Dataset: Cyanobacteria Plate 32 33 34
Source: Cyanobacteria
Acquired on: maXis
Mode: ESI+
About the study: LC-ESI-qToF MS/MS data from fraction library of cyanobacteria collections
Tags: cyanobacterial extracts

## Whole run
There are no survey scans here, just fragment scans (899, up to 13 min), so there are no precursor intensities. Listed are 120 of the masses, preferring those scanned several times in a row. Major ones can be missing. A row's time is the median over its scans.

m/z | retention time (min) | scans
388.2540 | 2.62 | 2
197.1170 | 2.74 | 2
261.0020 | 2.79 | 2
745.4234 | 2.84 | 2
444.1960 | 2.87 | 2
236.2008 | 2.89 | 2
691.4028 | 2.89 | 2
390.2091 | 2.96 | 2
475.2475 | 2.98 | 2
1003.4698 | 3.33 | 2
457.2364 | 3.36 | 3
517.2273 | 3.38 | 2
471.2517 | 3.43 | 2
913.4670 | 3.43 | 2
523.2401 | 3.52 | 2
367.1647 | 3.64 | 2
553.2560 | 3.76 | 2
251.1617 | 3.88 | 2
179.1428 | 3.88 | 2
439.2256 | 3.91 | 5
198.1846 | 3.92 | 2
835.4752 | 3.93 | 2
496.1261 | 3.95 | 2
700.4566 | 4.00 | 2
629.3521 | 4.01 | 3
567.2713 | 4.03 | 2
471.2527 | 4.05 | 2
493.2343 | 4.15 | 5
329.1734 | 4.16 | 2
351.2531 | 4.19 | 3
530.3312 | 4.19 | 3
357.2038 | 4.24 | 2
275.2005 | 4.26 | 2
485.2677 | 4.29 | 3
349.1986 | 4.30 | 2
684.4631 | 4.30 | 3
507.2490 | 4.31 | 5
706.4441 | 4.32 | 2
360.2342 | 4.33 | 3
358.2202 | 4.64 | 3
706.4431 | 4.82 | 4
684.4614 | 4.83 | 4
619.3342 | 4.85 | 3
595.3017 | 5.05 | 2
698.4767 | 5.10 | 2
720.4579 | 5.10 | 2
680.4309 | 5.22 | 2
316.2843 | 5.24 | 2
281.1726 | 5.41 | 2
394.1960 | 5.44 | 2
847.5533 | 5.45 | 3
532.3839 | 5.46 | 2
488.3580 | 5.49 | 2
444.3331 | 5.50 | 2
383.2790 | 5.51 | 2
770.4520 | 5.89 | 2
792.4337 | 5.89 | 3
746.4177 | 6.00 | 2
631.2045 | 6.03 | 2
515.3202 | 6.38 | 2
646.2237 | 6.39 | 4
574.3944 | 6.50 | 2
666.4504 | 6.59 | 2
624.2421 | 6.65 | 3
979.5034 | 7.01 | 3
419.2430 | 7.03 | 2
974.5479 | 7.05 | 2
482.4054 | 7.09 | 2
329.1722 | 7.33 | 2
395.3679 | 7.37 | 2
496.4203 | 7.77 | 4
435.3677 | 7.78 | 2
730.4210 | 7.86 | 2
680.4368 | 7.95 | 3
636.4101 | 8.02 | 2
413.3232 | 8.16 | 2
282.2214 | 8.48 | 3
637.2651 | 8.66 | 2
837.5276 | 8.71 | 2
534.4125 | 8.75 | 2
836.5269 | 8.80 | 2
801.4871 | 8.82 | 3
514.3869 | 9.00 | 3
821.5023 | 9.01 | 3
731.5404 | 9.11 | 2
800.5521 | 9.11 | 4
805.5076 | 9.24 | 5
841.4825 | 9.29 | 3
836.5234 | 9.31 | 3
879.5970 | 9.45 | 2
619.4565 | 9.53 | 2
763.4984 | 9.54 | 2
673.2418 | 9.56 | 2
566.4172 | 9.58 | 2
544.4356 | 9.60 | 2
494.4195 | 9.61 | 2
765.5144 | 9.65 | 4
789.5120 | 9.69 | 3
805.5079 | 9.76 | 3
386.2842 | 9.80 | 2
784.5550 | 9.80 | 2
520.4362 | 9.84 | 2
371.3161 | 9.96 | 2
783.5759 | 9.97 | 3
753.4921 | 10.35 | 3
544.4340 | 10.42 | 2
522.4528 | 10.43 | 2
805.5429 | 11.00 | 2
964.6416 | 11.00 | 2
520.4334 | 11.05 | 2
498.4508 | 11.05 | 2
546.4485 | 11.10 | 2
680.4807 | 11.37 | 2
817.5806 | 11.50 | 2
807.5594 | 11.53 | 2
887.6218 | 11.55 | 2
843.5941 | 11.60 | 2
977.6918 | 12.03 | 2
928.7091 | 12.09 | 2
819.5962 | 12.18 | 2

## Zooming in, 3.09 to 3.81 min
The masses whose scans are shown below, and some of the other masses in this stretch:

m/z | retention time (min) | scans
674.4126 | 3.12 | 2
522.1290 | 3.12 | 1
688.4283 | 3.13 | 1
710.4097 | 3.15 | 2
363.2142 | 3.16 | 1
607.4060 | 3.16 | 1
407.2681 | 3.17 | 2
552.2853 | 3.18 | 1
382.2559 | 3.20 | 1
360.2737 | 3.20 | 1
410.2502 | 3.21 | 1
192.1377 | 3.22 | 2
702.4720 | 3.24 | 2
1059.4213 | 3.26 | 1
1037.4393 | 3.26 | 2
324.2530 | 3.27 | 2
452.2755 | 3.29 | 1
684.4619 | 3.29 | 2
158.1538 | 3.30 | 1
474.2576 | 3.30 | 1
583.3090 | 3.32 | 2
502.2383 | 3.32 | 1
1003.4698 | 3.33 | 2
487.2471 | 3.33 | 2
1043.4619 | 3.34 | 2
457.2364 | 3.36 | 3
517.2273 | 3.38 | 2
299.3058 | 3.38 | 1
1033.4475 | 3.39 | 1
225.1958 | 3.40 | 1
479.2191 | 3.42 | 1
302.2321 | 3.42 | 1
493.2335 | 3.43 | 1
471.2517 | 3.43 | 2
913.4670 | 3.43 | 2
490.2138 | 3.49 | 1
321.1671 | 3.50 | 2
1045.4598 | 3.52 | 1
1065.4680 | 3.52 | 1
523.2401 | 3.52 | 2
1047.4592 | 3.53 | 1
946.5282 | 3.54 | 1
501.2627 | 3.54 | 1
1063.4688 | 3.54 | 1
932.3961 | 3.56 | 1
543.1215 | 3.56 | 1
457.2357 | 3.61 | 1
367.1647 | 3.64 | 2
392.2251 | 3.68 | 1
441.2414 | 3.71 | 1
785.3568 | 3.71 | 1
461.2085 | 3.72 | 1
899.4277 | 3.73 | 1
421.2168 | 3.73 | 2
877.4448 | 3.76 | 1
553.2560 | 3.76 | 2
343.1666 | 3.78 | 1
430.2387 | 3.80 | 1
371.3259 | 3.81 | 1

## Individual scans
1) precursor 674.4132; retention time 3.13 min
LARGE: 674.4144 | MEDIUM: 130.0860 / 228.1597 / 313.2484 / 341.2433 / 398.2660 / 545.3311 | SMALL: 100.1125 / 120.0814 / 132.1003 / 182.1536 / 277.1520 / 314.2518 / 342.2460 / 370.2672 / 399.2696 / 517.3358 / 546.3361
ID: C35H56N5O8+; most likely C35H55N5O8 as [M+H]+. No structure assigned. Estimated probability 0.99.
Fragment ions:
100.1125: C6H14N+
120.0814: C8H10N+
130.0860: C6H12NO2+
182.1536: C11H20NO+
228.1597: C12H22NO3+
313.2484: C17H33N2O3+
341.2433: C18H33N2O4+
370.2672: C14H36N5O6+
545.3311: C29H45N4O6+
674.4144: precursor

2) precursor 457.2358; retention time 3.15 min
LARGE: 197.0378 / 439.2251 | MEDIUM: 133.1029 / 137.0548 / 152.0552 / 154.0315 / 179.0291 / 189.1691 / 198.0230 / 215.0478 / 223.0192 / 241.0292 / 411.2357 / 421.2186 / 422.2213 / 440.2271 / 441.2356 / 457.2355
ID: Precursor loses H2O to 439.2251. Formula: undetermined. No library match.

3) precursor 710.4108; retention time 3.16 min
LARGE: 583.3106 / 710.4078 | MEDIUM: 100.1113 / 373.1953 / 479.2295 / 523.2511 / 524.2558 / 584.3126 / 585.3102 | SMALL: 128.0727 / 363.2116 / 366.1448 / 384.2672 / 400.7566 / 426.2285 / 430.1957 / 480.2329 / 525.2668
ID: C36H57N5NaO8+; most likely C36H57N5O8 as [M+Na]+. No structure assigned. This ion alone may not settle the call. Estimated probability 0.92.
Fragment ions:
100.1113: C6H14N+
426.2285: C25H32NO5+
479.2295: C24H32N4NaO5+
523.2511: C26H36N4NaO6+
525.2668: C26H38N4NaO6+
585.3102: C28H44N5NaO7+•
710.4078: precursor

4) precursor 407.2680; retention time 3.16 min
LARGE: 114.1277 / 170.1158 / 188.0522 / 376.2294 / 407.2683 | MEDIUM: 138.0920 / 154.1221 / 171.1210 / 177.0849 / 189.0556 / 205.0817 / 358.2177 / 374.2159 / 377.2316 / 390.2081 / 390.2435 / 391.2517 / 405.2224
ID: By mass alone: 138.0920 C8H12NO+, 114.1277 C7H16N+. Formula: undetermined. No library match.

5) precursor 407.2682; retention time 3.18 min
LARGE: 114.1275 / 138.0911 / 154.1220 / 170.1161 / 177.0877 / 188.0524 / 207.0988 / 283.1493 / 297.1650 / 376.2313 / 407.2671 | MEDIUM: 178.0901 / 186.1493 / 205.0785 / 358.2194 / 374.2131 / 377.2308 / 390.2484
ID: By mass alone: 114.1275 C7H16N+. Formula: undetermined. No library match.

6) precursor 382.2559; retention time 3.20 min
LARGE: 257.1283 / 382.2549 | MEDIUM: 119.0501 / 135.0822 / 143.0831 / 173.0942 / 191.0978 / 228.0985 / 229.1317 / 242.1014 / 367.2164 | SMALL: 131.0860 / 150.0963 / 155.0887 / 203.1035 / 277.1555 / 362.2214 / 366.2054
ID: Tentative composition C19H37NNaO5+. This ion alone may not settle the call.

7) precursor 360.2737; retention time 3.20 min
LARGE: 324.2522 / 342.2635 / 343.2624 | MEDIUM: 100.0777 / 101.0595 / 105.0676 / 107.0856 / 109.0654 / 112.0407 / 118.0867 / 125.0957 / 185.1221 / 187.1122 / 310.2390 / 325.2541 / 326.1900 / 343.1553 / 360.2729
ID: C19H38NO5+; most likely C19H37NO5 as [M+H]+. No structure assigned. Estimated probability 0.72.
Fragment ions:
101.0595: C5H9O2+
107.0856: C8H11+
109.0654: C7H9O+
118.0867: C5H12NO2+
125.0957: C8H13O+
187.1122: C13H15O+
310.2390: C18H32NO3+
324.2522: C19H34NO3+ loss of 2 H2O
342.2635: C19H36NO4+ loss of H2O
360.2729: precursor

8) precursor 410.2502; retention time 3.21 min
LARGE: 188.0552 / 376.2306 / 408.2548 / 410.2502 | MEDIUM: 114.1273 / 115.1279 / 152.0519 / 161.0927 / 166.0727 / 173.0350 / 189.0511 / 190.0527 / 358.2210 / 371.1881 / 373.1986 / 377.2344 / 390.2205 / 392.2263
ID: By mass alone: 114.1273 C7H16N+. Formula: undetermined. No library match.

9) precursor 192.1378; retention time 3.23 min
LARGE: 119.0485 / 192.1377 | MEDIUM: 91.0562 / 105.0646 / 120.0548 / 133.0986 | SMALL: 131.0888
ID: Ion formula C12H18NO+; adduct and structure open. A better scan would help confirm this. Estimated probability 0.97.
Fragment ions:
119.0485: C8H7O+ loss of C4H11N
192.1377: precursor

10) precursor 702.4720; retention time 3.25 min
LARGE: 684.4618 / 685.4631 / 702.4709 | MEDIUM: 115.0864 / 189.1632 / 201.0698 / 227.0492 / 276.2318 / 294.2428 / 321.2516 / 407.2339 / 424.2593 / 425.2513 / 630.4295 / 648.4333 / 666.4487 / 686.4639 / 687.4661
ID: Precursor loses H2O to 684.4618. By mass alone: 115.0864 C5H11N2O+. Tentative formulas, best first: C39H64N3O8+, score 0.09. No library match.

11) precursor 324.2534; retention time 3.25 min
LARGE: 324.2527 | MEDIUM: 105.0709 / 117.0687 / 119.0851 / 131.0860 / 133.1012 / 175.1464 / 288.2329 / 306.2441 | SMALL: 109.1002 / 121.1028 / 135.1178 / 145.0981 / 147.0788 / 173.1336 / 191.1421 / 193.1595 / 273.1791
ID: C19H34NO3+; most likely C19H33NO3 as [M+H]+. No structure assigned. Estimated probability 0.85.
Fragment ions:
109.1002: C8H13+
117.0687: C9H9+
119.0851: C9H11+
131.0860: C10H11+
133.1012: C10H13+
135.1178: C10H15+
191.1421: C13H19O+
193.1595: C13H21O+
288.2329: C19H30NO+ loss of 2 H2O
306.2441: C19H32NO2+ loss of H2O
324.2527: precursor

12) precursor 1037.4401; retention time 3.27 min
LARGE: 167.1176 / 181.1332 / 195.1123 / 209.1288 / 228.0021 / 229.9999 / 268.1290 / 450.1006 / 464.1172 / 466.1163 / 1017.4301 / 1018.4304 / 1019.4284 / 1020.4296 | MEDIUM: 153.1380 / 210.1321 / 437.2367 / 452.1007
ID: Precursor loses H2O to 1019.4284, HF to 1017.4301. By mass alone: 153.1380 C9H17N2+. Formula: undetermined. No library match.

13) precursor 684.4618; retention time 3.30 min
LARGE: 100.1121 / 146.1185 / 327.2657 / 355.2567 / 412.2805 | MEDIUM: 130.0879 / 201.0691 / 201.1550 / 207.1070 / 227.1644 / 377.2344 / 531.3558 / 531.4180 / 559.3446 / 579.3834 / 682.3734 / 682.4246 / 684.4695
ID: By mass alone: 146.1185 C7H16NO2+, 100.1121 C6H14N+. Formula: undetermined. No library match.

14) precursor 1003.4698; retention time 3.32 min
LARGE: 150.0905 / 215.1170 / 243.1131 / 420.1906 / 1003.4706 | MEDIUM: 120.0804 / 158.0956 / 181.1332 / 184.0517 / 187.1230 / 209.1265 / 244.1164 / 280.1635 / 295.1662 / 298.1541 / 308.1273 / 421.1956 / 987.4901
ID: By mass alone: 158.0956 C11H12N+, 120.0804 C8H10N+. Formula: undetermined. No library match.

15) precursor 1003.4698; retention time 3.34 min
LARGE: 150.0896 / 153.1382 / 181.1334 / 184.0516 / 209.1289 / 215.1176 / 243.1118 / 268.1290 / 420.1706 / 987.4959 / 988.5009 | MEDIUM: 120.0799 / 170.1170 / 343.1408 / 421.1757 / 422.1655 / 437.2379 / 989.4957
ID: By mass alone: 153.1382 C9H17N2+. Formula: undetermined. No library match.

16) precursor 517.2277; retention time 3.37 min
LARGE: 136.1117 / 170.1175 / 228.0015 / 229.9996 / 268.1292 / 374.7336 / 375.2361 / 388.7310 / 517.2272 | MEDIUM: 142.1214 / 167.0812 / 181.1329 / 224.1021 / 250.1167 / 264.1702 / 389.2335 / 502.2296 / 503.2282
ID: By mass alone: 136.1117 C9H14N+. Formula: undetermined. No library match.

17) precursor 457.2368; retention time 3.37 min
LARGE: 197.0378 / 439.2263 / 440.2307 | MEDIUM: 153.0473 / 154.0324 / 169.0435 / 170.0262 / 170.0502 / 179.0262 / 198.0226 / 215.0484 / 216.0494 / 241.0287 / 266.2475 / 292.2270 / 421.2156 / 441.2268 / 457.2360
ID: Precursor loses H2O to 439.2263, 2 H2O to 421.2156. Tentative formulas, best first: C22H37N2O6S+, score 0.45. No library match.

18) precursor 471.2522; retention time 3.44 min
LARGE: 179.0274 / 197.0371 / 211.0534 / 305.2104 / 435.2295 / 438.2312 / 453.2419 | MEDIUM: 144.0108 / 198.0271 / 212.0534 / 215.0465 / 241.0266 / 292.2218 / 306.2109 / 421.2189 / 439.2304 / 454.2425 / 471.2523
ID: Precursor loses H2O to 453.2419, 2 H2O to 435.2295. Tentative formulas, best first: C23H39N2O6S+, score 0.61. Assuming C23H39N2O6S+: fragments: 453.2419 C23H37N2O5S+, 435.2295 C23H35N2O4S+, 305.2104 C19H29O3+, 215.0465 C11H7N2O3+, 212.0534 C13H10NS+, 197.0371 C8H9N2O2S+, 179.0274 C8H7N2OS+, 144.0108 C5H6NO2S+. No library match.

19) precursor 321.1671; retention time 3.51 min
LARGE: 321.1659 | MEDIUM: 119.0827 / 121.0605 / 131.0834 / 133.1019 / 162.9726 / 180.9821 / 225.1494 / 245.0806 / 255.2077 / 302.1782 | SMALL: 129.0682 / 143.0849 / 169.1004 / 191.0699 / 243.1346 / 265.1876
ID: Tentative composition C16H26NaO5+.

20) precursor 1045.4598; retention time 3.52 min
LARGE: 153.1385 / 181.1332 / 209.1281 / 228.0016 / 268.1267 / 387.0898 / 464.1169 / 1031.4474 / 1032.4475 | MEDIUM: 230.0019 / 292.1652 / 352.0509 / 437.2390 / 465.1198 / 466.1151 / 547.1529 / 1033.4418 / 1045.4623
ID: By mass alone: 153.1385 C9H17N2+. Formula: undetermined. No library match.

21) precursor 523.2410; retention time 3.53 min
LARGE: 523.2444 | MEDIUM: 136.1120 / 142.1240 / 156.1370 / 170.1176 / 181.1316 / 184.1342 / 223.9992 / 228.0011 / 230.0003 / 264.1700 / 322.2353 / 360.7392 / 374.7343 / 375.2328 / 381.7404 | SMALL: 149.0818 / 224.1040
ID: By mass alone: 136.1120 C9H14N+. Formula: undetermined. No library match.

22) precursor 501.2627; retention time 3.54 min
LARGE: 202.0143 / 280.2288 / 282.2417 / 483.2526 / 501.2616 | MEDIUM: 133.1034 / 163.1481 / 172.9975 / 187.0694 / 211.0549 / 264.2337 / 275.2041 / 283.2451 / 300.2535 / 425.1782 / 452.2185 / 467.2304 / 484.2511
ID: Precursor loses H2O to 483.2526. By mass alone: 163.1481 C12H19+. Formula: undetermined. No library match.

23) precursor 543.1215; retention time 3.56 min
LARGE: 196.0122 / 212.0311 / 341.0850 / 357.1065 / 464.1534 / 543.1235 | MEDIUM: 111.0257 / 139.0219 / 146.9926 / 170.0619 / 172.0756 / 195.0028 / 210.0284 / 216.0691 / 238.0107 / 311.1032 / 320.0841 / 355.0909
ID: Formula: undetermined. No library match.

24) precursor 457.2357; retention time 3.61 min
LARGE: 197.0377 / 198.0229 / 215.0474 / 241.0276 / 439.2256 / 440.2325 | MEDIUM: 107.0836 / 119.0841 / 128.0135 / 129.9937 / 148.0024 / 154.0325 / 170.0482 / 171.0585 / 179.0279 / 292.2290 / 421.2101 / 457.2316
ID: Precursor loses H2O to 439.2256. Tentative formulas, best first: C20H38N2NaO6S+, score 0.14. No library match.

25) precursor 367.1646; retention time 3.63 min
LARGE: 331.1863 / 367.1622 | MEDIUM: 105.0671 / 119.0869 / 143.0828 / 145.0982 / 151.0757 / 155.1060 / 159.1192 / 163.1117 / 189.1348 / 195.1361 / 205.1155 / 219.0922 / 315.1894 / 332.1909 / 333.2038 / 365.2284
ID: Tentative composition C18H29ClNaO4+. Estimated probability 0.64.
Fragment ions:
151.0757: C9H11O2+
155.1060: C9H15O2+
163.1117: C11H15O+
195.1361: C10H20NaO2+
331.1863: C18H28NaO4+ loss of HCl
367.1622: precursor

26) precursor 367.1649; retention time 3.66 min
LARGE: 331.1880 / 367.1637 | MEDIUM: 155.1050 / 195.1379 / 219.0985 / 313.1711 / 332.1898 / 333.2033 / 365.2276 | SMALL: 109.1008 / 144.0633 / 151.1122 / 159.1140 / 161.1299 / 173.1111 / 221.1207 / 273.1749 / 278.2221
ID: Tentative composition C18H29ClNaO4+. Estimated probability 0.84.
Fragment ions:
109.1008: C8H13+
151.1122: C10H15O+
155.1050: C7H16NaO2+
195.1379: C12H19O2+
219.0985: C11H16NaO3+
331.1880: C18H28NaO4+ loss of HCl
367.1637: precursor

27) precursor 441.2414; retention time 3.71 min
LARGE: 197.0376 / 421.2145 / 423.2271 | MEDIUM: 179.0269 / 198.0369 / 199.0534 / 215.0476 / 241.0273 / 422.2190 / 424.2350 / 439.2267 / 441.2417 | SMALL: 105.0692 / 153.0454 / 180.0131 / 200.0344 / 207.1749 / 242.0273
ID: Tentative composition C22H37N2O5S+. Estimated probability 0.67.
Fragment ions:
179.0269: C8H7N2OS+
198.0369: C12H8NS+
200.0344: C11H6NO3+
207.1749: C14H23O+
242.0273: C13H8NO2S+
441.2417: precursor

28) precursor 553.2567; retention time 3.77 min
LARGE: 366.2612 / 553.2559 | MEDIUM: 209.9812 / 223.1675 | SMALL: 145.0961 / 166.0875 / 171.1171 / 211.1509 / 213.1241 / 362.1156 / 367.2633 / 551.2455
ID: By mass alone: 171.1171 C13H15+, 145.0961 C6H13N2O2+. Formula: undetermined. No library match.

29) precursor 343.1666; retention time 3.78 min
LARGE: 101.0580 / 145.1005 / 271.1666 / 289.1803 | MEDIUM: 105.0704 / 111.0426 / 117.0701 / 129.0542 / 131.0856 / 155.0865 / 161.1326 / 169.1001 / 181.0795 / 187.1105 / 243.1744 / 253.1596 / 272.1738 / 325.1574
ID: By mass alone: 161.1326 C12H17+, 155.0865 C12H11+, 145.1005 C11H13+, 131.0856 C10H11+, 117.0701 C9H9+, 105.0704 C8H9+. Formula: undetermined. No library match.

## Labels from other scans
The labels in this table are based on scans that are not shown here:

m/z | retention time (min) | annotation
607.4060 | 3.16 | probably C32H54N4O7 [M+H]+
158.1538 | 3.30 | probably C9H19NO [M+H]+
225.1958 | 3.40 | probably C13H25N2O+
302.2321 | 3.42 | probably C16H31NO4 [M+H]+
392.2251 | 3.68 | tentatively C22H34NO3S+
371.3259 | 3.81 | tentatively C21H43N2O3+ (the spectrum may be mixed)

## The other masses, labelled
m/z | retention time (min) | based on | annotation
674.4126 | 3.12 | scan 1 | probably C35H55N5O8 [M+H]+
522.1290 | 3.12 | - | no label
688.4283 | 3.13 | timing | probably [M+H]+ of the molecule that gives 710.4097 (C36H57N5O8)
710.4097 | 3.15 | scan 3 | probably C36H57N5O8 [M+Na]+
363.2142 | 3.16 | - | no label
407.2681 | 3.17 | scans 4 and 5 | no label
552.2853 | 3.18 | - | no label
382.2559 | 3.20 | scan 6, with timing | probably [M+Na]+ of the molecule that gives 360.2737 (C19H37NO5)
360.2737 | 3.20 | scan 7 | probably C19H37NO5 [M+H]+
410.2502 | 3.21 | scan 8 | no label
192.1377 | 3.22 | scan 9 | probably C12H18NO+
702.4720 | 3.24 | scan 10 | no label
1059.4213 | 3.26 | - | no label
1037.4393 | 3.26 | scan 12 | no label
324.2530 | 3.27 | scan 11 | probably C19H33NO3 [M+H]+
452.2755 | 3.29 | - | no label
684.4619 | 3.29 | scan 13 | no label
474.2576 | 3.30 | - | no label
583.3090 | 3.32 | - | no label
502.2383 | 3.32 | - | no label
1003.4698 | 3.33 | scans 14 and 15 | no label
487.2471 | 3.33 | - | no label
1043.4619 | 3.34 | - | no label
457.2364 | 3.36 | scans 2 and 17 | no label
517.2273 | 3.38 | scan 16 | no label
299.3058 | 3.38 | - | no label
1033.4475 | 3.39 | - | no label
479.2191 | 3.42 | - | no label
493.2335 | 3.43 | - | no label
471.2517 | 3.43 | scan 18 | no label
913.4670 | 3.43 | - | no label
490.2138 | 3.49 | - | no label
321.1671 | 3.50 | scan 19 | tentatively C16H26NaO5+
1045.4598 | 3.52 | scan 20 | no label
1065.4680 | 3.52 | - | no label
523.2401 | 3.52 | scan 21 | no label
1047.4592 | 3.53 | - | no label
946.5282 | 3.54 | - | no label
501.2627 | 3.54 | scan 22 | no label
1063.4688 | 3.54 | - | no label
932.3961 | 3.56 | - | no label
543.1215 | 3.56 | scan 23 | no label
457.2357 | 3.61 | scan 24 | no label
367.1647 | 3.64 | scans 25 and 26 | tentatively C18H29ClNaO4+
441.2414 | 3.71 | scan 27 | tentatively C22H37N2O5S+
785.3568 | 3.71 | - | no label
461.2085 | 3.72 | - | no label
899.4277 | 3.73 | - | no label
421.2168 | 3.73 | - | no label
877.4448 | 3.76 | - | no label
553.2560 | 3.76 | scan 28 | no label
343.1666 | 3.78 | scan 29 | no label
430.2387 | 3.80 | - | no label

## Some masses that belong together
- At 3.15 min, 2 masses probably come from one molecule, C36H57N5O8: 710.4097 [M+Na]+ and 688.4283 [M+H]+.
- At 3.20 min, 2 masses probably come from one molecule, C19H37NO5: 360.2737 [M+H]+ and 382.2559 [M+Na]+.